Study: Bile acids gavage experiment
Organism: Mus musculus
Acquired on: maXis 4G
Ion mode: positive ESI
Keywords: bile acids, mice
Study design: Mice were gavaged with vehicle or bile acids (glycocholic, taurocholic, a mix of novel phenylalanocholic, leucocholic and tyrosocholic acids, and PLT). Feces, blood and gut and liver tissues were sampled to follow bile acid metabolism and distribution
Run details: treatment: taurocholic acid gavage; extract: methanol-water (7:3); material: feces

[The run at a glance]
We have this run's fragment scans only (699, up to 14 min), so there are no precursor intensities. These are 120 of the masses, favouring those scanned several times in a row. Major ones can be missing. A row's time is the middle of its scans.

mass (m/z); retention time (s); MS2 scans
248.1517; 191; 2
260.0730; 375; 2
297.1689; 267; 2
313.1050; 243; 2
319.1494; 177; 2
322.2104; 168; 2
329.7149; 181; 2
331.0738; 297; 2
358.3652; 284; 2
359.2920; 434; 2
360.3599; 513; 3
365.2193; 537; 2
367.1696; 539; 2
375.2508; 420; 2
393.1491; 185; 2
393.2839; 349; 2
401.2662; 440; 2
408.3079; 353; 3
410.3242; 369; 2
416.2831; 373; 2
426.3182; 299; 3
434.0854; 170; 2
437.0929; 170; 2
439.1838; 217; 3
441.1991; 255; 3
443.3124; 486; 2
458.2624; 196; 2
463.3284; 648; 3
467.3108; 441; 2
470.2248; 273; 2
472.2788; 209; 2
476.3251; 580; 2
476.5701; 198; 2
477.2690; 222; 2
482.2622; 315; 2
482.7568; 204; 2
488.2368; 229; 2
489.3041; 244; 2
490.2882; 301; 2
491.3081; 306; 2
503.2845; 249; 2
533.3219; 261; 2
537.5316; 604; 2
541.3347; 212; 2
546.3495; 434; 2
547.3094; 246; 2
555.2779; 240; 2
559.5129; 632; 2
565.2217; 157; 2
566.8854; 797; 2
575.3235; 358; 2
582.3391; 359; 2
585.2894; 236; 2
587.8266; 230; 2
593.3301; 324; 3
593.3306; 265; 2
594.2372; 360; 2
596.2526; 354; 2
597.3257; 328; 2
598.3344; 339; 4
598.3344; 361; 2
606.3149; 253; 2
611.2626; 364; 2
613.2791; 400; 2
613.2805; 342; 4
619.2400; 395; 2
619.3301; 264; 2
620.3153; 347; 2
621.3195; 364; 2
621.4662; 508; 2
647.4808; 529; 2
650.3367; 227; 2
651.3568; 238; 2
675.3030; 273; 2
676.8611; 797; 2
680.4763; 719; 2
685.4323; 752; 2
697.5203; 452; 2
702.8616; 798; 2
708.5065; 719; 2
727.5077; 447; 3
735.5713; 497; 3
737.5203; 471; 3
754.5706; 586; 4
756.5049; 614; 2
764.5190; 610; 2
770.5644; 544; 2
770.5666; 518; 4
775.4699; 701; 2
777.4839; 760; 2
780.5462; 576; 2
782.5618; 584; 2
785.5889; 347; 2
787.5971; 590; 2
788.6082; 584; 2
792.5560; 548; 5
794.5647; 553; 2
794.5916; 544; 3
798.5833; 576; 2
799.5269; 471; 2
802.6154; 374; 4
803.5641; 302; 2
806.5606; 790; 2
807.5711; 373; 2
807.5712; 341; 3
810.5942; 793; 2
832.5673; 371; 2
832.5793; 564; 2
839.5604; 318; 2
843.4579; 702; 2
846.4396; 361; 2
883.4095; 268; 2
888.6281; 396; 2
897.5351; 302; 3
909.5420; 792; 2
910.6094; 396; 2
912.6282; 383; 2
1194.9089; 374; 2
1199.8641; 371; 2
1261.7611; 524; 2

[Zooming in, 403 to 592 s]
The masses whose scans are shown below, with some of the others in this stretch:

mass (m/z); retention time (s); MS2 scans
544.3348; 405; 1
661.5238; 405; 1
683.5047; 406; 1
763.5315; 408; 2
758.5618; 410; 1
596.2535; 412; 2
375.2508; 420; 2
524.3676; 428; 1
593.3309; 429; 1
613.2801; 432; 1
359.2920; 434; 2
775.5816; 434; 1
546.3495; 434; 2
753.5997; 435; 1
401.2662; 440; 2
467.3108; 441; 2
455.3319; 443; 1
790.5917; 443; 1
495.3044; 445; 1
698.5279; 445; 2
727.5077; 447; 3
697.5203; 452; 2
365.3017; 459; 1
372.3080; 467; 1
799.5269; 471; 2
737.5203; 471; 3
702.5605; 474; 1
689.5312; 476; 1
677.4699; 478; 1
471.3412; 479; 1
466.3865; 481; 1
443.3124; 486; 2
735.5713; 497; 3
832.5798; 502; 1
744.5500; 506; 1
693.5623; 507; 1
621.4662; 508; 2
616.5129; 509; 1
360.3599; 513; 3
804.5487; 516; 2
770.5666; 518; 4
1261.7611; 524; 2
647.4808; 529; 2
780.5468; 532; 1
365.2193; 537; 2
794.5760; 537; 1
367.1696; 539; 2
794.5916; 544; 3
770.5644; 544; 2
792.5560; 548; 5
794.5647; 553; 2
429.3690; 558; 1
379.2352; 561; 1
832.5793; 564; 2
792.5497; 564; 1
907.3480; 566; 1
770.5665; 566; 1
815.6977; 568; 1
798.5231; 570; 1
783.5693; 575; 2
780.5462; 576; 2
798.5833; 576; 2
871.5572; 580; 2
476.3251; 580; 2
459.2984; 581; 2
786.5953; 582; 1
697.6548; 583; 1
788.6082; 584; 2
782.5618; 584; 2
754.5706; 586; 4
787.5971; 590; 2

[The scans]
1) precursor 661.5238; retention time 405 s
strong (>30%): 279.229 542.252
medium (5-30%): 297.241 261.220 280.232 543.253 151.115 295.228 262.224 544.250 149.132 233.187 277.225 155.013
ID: Not annotated.

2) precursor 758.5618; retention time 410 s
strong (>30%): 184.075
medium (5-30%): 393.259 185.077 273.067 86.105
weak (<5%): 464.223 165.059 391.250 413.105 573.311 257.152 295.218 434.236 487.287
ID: Level 3: PC 34:2 | C42H80NO8P | [M+H]+.
Annotated peaks:
- 273.067 = C15H14O3P+
- 391.250 = C23H35O5+

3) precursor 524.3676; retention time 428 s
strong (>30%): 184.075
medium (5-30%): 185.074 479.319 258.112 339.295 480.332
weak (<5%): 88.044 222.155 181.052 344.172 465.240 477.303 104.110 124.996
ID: Composition C26H55NO7P+; not identified further.
Annotated peaks:
- 184.075 = C12H10NO+

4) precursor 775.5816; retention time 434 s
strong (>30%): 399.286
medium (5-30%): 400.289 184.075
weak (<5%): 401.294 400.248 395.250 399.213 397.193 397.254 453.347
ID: Composition C48H80NaO6+; not identified further.
Annotated peaks:
- 399.286 = C24H40NaO3+

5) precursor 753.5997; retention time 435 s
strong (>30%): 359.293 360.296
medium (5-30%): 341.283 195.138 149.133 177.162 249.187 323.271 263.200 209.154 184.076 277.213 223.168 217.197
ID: Composition C48H81O6+; not identified further.
Annotated peaks:
- 149.133 = C11H17+
- 195.138 = C12H19O2+
- 209.154 = C13H21O2+
- 249.187 = C16H25O2+
- 263.200 = C17H27O2+
- 341.283 = C24H37O+
- 359.293 = C24H39O2+

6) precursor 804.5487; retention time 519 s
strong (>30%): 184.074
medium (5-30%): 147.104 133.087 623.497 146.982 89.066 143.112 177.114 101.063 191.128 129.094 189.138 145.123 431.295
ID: Likely formula C46H78NO8P ([M+H]+, ion C46H79NO8P+).
Annotated peaks:
- 145.123 = C8H17O2+
- 147.104 = C10H13N+•
- 184.074 = C5H15NO4P+
- 191.128 = C9H19O4+

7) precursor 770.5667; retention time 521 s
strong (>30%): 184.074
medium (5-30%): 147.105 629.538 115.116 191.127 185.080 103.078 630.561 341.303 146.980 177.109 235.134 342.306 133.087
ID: Likely formula C43H80NO8P ([M+H]+, ion C43H81NO8P+).
Annotated peaks:
- 147.105 = C10H13N+•
- 184.074 = C5H15NO4P+
- 185.080 = C9H13O4+
- 191.127 = C9H19O4+
- 235.134 = C14H19O3+
- 341.303 = C21H41O3+
- 630.561 = C37H77NO4P+

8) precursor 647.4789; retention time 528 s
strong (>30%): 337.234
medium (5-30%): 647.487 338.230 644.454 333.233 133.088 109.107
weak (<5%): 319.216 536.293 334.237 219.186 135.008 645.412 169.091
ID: Tentative composition C37H68NaO7+. This ion alone may not settle the call.
Annotated peaks:
- 337.234 = C18H34NaO4+
- 647.487 = precursor

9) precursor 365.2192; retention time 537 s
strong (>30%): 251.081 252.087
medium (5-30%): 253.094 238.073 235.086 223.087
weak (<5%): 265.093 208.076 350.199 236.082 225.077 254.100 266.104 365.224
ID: [M+H]+ of C23H28N2O2; a weak lead is 1-(methylamino)-4-(octylamino)anthracene-9,10-dione, CCCCCCCCNc1ccc(NC)c2c1C(=O)c1ccccc1C2=O or something close to it.
Chance of each structure for C23H28N2O2 [M+H]+:
- 1-(methylamino)-4-(octylamino)anthracene-9,10-dione, CCCCCCCCNc1ccc(NC)c2c1C(=O)c1ccccc1C2=O 0.35
- 1-(2-ethylhexylamino)-4-(methylamino)anthracene-9,10-dione, CCCCC(CC)CNc1ccc(NC)c2c1C(=O)c1ccccc1C2=O 0.20
- something else 0.45
Annotated peaks:
- 223.087 = C14H11N2O+
- 235.086 = C15H11N2O+
- 238.073 = C14H10N2O2+•
- 251.081 = C15H11N2O2+
- 365.224 = precursor

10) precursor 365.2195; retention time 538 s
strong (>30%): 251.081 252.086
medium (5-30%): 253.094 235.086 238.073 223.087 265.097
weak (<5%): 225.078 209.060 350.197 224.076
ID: [M+H]+ of C23H28N2O2; a weak lead is 1-(methylamino)-4-(octylamino)anthracene-9,10-dione, CCCCCCCCNc1ccc(NC)c2c1C(=O)c1ccccc1C2=O or something close to it.
Chance of each structure for C23H28N2O2 [M+H]+:
- 1-(methylamino)-4-(octylamino)anthracene-9,10-dione, CCCCCCCCNc1ccc(NC)c2c1C(=O)c1ccccc1C2=O 0.35
- 1-(2-ethylhexylamino)-4-(methylamino)anthracene-9,10-dione, CCCCC(CC)CNc1ccc(NC)c2c1C(=O)c1ccccc1C2=O 0.20
- something else 0.45
Annotated peaks:
- 223.087 = C14H11N2O+
- 235.086 = C15H11N2O+
- 238.073 = C14H10N2O2+•
- 251.081 = C15H11N2O2+
- 265.097 = C16H13N2O2+

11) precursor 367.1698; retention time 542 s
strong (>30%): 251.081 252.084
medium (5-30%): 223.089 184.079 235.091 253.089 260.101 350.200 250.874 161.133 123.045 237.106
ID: Low-mass fragments fit 161.133 C12H17+, 123.045 C7H7O2+.

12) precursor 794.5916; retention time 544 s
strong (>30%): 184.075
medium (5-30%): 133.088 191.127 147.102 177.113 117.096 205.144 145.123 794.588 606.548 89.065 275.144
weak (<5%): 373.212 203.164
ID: Low-mass fragments fit 147.102 C7H15O3+, 145.123 C8H17O2+.

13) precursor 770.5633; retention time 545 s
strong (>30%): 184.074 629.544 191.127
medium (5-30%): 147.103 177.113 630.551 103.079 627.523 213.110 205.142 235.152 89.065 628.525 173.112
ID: Tentative composition C43H81NO8P+. Class: Glycerophospholipids.
Annotated peaks:
- 147.103 = C7H15O3+
- 184.074 = C5H15NO4P+
- 191.127 = C9H19O4+

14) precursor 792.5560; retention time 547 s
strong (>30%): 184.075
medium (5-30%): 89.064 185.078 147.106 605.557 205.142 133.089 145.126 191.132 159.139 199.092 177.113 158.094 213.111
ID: Tentative composition C45H79NO8P+. A better scan would help confirm this.
Annotated peaks:
- 159.139 = C9H19O2+
- 205.142 = C10H21O4+
- 213.111 = C11H17O4+

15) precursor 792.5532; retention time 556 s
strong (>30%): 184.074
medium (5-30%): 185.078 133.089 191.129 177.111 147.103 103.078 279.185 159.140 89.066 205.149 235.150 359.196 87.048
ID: Tentative composition C45H79NO8P+.
Annotated peaks:
- 147.103 = C7H15O3+
- 184.074 = C5H15NO4P+
- 191.129 = C9H19O4+
- 235.150 = C18H19+
- 279.185 = C16H25NO3+•
- 359.196 = C18H32O5P+

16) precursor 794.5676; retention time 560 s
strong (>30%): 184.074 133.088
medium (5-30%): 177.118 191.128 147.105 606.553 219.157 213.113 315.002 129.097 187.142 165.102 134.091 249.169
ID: Tentative composition C45H81NO8P+.
Annotated peaks:
- 147.105 = C10H13N+•
- 184.074 = C5H15NO4P+
- 191.128 = C9H19O4+
- 213.113 = C11H17O4+
- 249.169 = C12H25O5+

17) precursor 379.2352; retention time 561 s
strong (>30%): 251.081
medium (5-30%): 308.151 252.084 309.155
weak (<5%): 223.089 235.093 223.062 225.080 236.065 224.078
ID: Likely formula C24H30N2O2 ([M+H]+, ion C24H31N2O2+).
Chance of each structure for C24H30N2O2 [M+H]+:
- 1,4-bis(pentylamino)anthracene-9,10-dione, CCCCCNc1ccc(NCCCCC)c2c1C(=O)c1ccccc1C2=O 0.51
- 1,4-bis(3-methylbutylamino)anthracene-9,10-dione, CC(C)CCNc1ccc(NCCC(C)C)c2c1C(=O)c1ccccc1C2=O 0.10
- something else 0.39
Annotated peaks:
- 251.081 = C15H11N2O2+
- 308.151 = C19H20N2O2+•

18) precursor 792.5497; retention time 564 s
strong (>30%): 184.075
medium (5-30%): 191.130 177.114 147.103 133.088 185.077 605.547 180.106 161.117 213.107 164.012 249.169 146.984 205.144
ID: Tentative composition C43H80NNaO8P+. This ion alone may not settle the call.
Annotated peaks:
- 146.984 = C4H4O4P+
- 147.103 = C7H15O3+
- 161.117 = C8H17O3+
- 205.144 = C10H21O4+
- 249.169 = C12H25O5+

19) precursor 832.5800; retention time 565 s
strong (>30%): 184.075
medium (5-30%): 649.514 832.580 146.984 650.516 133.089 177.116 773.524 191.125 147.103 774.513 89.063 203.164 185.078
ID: Likely formula C48H82NO8P ([M+H]+, ion C48H83NO8P+).
Annotated peaks:
- 146.984 = C4H4O4P+
- 147.103 = C10H13N+•
- 177.116 = C11H15NO+•
- 203.164 = C11H23O3+
- 774.513 = C44H73NO8P+ (loss of C4H10)
- 832.580 = precursor

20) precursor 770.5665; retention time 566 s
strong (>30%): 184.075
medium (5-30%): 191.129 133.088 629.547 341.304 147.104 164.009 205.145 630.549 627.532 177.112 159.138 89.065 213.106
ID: Composition C43H81NO8P+; not identified further.
Annotated peaks:
- 147.104 = C10H13N+•
- 159.138 = C9H19O2+
- 191.129 = C9H19O4+
- 205.145 = C10H21O4+
- 341.304 = C21H41O3+
- 630.549 = C40H72NO4+

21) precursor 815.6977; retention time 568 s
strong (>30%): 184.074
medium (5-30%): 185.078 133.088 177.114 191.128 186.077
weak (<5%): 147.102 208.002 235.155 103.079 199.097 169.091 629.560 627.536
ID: [M+H]+ of SM 42:1;O2, C47H95N2O6P (rule-based lipid annotation).
Annotated peaks:
- 147.102 = C7H15O3+
- 184.074 = C5H15NO4P+

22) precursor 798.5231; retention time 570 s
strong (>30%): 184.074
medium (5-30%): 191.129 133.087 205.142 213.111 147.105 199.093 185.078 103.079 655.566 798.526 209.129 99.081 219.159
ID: Tentative composition C43H77NO10P+.
Annotated peaks:
- 99.081 = C6H11O+
- 147.105 = C10H13N+•
- 184.074 = C5H15NO4P+
- 191.129 = C9H19O4+
- 209.129 = C9H22O3P+
- 219.159 = C11H23O4+
- 798.526 = precursor

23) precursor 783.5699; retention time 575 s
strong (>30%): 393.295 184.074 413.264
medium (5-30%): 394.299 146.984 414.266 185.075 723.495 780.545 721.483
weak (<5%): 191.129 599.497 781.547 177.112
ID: Tentatively the lipid PC 36:4 (C44H80NO8P, [M+H]+). What was isolated is the M+1 isotope of that ion.

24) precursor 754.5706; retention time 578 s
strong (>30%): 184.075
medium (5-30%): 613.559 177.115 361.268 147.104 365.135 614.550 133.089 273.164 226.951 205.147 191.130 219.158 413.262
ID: Tentative composition C43H81NO7P+.
Annotated peaks:
- 177.115 = C11H15NO+•
- 219.158 = C11H23O4+
- 613.559 = C41H73O3+
- 614.550 = C40H72NO3+

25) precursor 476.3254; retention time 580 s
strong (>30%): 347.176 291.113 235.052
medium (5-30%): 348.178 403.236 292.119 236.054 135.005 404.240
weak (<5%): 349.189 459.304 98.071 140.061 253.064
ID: Tentatively bis(2,4-ditert-butylphenyl) hydrogen phosphite, CC(C)(C)c1ccc(OP(O)Oc2ccc(C(C)(C)C)cc2C(C)(C)C)c(C(C)(C)C)c1 (C28H43O3P, [M+NH4]+).
Chance of each structure for C28H43O3P [M+NH4]+:
- bis(2,4-ditert-butylphenyl) hydrogen phosphite, CC(C)(C)c1ccc(OP(O)Oc2ccc(C(C)(C)C)cc2C(C)(C)C)c(C(C)(C)C)c1 0.57
- something else 0.43
Annotated peaks:
- 235.052 = C12H12O3P+
- 291.113 = C16H20O3P+
- 347.176 = C20H28O3P+

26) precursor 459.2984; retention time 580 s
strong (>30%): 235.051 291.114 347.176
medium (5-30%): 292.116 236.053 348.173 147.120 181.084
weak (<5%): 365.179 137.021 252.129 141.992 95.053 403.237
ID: Comes out with scan 25, and the two masses fit one molecule, C28H43O3P, as [M+NH4]+ there and [M+H]+ here. That would make the ion C28H44O3P+.
Chance of each structure for C28H43O3P [M+H]+:
- bis(2,4-ditert-butylphenyl) hydrogen phosphite, CC(C)(C)c1ccc(OP(O)Oc2ccc(C(C)(C)C)cc2C(C)(C)C)c(C(C)(C)C)c1 0.49
- bis(3,5-ditert-butylphenyl) hydrogen phosphite, CC(C)(C)c1cc(OP(O)Oc2cc(C(C)(C)C)cc(C(C)(C)C)c2)cc(C(C)(C)C)c1 0.03
- bis(3,4-ditert-butylphenyl) hydrogen phosphite, CC(C)(C)c1ccc(OP(O)Oc2ccc(C(C)(C)C)c(C(C)(C)C)c2)cc1C(C)(C)C 0.03
- something else 0.45
Annotated peaks:
- 235.051 = C12H12O3P+
- 291.114 = C16H20O3P+
- 347.176 = C20H28O3P+

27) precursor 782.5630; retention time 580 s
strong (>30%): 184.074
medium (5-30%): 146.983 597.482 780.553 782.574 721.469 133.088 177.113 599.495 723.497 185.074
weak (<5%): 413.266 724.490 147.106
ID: Tentative composition C44H81NO8P+.
Annotated peaks:
- 146.983 = C4H4O4P+
- 184.074 = C5H15NO4P+
- 413.266 = C19H42O7P+
- 597.482 = C32H70O7P+
- 723.497 = C41H72O8P+ (loss of C3H9N)
- 724.490 = C40H71NO8P+ (loss of C4H10)
- 782.574 = precursor

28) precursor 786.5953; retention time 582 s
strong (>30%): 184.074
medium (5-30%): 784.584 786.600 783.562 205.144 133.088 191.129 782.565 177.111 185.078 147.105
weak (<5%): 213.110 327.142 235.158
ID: Fragments are those of a phosphatidylcholine. Mass fits PC 36:2, C44H84NO8P, as [M+H]+.
Annotated peaks:
- 184.074 = C5H15NO4P+
- 191.129 = C9H19O4+
- 205.144 = C10H21O4+
- 786.600 = precursor

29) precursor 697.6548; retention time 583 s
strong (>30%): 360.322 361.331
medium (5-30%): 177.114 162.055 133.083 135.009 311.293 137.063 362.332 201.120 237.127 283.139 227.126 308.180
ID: Composition C44H86N2NaO2+; not identified further. This ion alone may not settle the call.
Annotated peaks:
- 311.293 = C20H39O2+
- 360.322 = C22H43NNaO+

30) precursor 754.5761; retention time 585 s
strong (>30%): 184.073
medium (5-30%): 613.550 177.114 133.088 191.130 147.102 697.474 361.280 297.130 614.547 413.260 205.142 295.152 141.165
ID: Tentative composition C43H81NO7P+. A better scan would help confirm this.
Annotated peaks:
- 141.165 = C10H21+
- 147.102 = C7H15O3+
- 184.073 = C5H15NO4P+
- 191.130 = C12H17NO+•

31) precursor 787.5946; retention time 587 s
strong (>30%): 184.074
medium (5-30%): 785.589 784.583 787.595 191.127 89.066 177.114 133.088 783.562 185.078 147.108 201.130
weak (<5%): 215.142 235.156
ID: Tentative composition C43H84N2O8P+. This ion alone may not settle the call.
Annotated peaks:
- 184.074 = C5H15NO4P+
- 191.127 = C9H19O4+
- 215.142 = C15H19O+

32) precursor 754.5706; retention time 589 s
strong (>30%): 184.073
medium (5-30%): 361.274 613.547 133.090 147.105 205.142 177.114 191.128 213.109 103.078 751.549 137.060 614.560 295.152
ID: Tentative composition C43H81NO7P+. Class: Glycerophospholipids.
Annotated peaks:
- 137.060 = C8H9O2+
- 147.105 = C10H13N+•
- 184.073 = C5H15NO4P+
- 191.128 = C9H19O4+
- 361.274 = C23H37O3+
- 614.560 = C37H77NO3P+

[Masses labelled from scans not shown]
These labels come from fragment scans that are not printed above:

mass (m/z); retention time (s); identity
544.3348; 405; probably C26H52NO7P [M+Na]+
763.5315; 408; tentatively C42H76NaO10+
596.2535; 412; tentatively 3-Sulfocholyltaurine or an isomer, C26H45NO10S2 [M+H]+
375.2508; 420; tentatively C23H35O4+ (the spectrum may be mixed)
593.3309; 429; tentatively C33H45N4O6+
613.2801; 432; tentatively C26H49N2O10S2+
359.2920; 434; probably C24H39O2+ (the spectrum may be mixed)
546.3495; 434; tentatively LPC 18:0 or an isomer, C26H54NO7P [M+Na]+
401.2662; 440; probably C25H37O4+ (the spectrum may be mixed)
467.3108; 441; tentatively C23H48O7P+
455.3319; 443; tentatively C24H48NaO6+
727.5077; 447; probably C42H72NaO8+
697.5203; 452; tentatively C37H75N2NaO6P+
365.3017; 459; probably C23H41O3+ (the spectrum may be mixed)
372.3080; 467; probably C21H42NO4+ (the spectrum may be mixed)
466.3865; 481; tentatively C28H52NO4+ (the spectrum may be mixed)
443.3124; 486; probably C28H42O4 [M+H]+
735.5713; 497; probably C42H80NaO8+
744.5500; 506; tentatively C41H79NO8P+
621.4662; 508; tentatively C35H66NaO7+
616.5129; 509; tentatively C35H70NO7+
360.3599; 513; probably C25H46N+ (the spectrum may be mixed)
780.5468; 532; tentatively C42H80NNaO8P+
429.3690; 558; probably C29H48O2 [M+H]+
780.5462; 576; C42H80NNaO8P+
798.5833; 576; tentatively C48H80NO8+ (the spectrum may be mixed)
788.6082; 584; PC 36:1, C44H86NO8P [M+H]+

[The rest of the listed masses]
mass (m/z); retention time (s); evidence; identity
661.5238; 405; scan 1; unknown
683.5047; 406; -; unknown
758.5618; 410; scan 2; PC 34:2, C42H80NO8P [M+H]+
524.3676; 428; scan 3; C26H55NO7P+
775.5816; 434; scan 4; C48H80NaO6+
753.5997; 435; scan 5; C48H81O6+
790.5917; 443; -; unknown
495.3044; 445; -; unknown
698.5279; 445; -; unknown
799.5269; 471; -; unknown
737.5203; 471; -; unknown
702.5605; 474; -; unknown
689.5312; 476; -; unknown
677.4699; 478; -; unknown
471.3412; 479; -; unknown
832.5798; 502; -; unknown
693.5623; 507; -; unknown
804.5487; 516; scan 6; probably C46H78NO8P [M+H]+
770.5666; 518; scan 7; probably C43H80NO8P [M+H]+
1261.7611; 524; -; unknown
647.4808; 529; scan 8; tentatively C37H68NaO7+
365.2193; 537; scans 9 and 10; tentatively 1-(methylamino)-4-(octylamino)anthracene-9,10-dione or an isomer, C23H28N2O2 [M+H]+, usually a lab contaminant
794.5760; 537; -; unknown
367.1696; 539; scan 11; unknown
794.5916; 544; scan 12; unknown
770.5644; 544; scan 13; tentatively C43H81NO8P+
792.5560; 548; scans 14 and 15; tentatively C45H79NO8P+
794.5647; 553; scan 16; tentatively C45H81NO8P+
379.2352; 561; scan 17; probably C24H30N2O2 [M+H]+
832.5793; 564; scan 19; probably C48H82NO8P [M+H]+
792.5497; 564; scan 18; tentatively C43H80NNaO8P+
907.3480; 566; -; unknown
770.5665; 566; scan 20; C43H81NO8P+
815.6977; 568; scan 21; SM 42:1;O2, C47H95N2O6P [M+H]+
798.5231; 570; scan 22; tentatively C43H77NO10P+
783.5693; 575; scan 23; perhaps an isotope peak of C44H81NO8P+
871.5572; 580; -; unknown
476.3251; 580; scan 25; tentatively bis(2,4-ditert-butylphenyl) hydrogen phosphite, C28H43O3P [M+NH4]+, usually a lab contaminant
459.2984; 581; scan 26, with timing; probably [M+H]+ of the molecule that gives 476.3251 (C28H43O3P), usually a lab contaminant
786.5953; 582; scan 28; PC 36:2, C44H84NO8P [M+H]+
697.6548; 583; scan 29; probably C44H86N2NaO2+
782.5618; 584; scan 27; tentatively C44H81NO8P+
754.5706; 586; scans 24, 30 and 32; tentatively C43H81NO7P+
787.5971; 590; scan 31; tentatively C43H84N2O8P+

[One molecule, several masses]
- At 580 s, 2 masses probably come from one molecule, tentatively bis(2,4-ditert-butylphenyl) hydrogen phosphite (C28H43O3P), usually a lab contaminant: 476.3251 [M+NH4]+ and 459.2984 [M+H]+.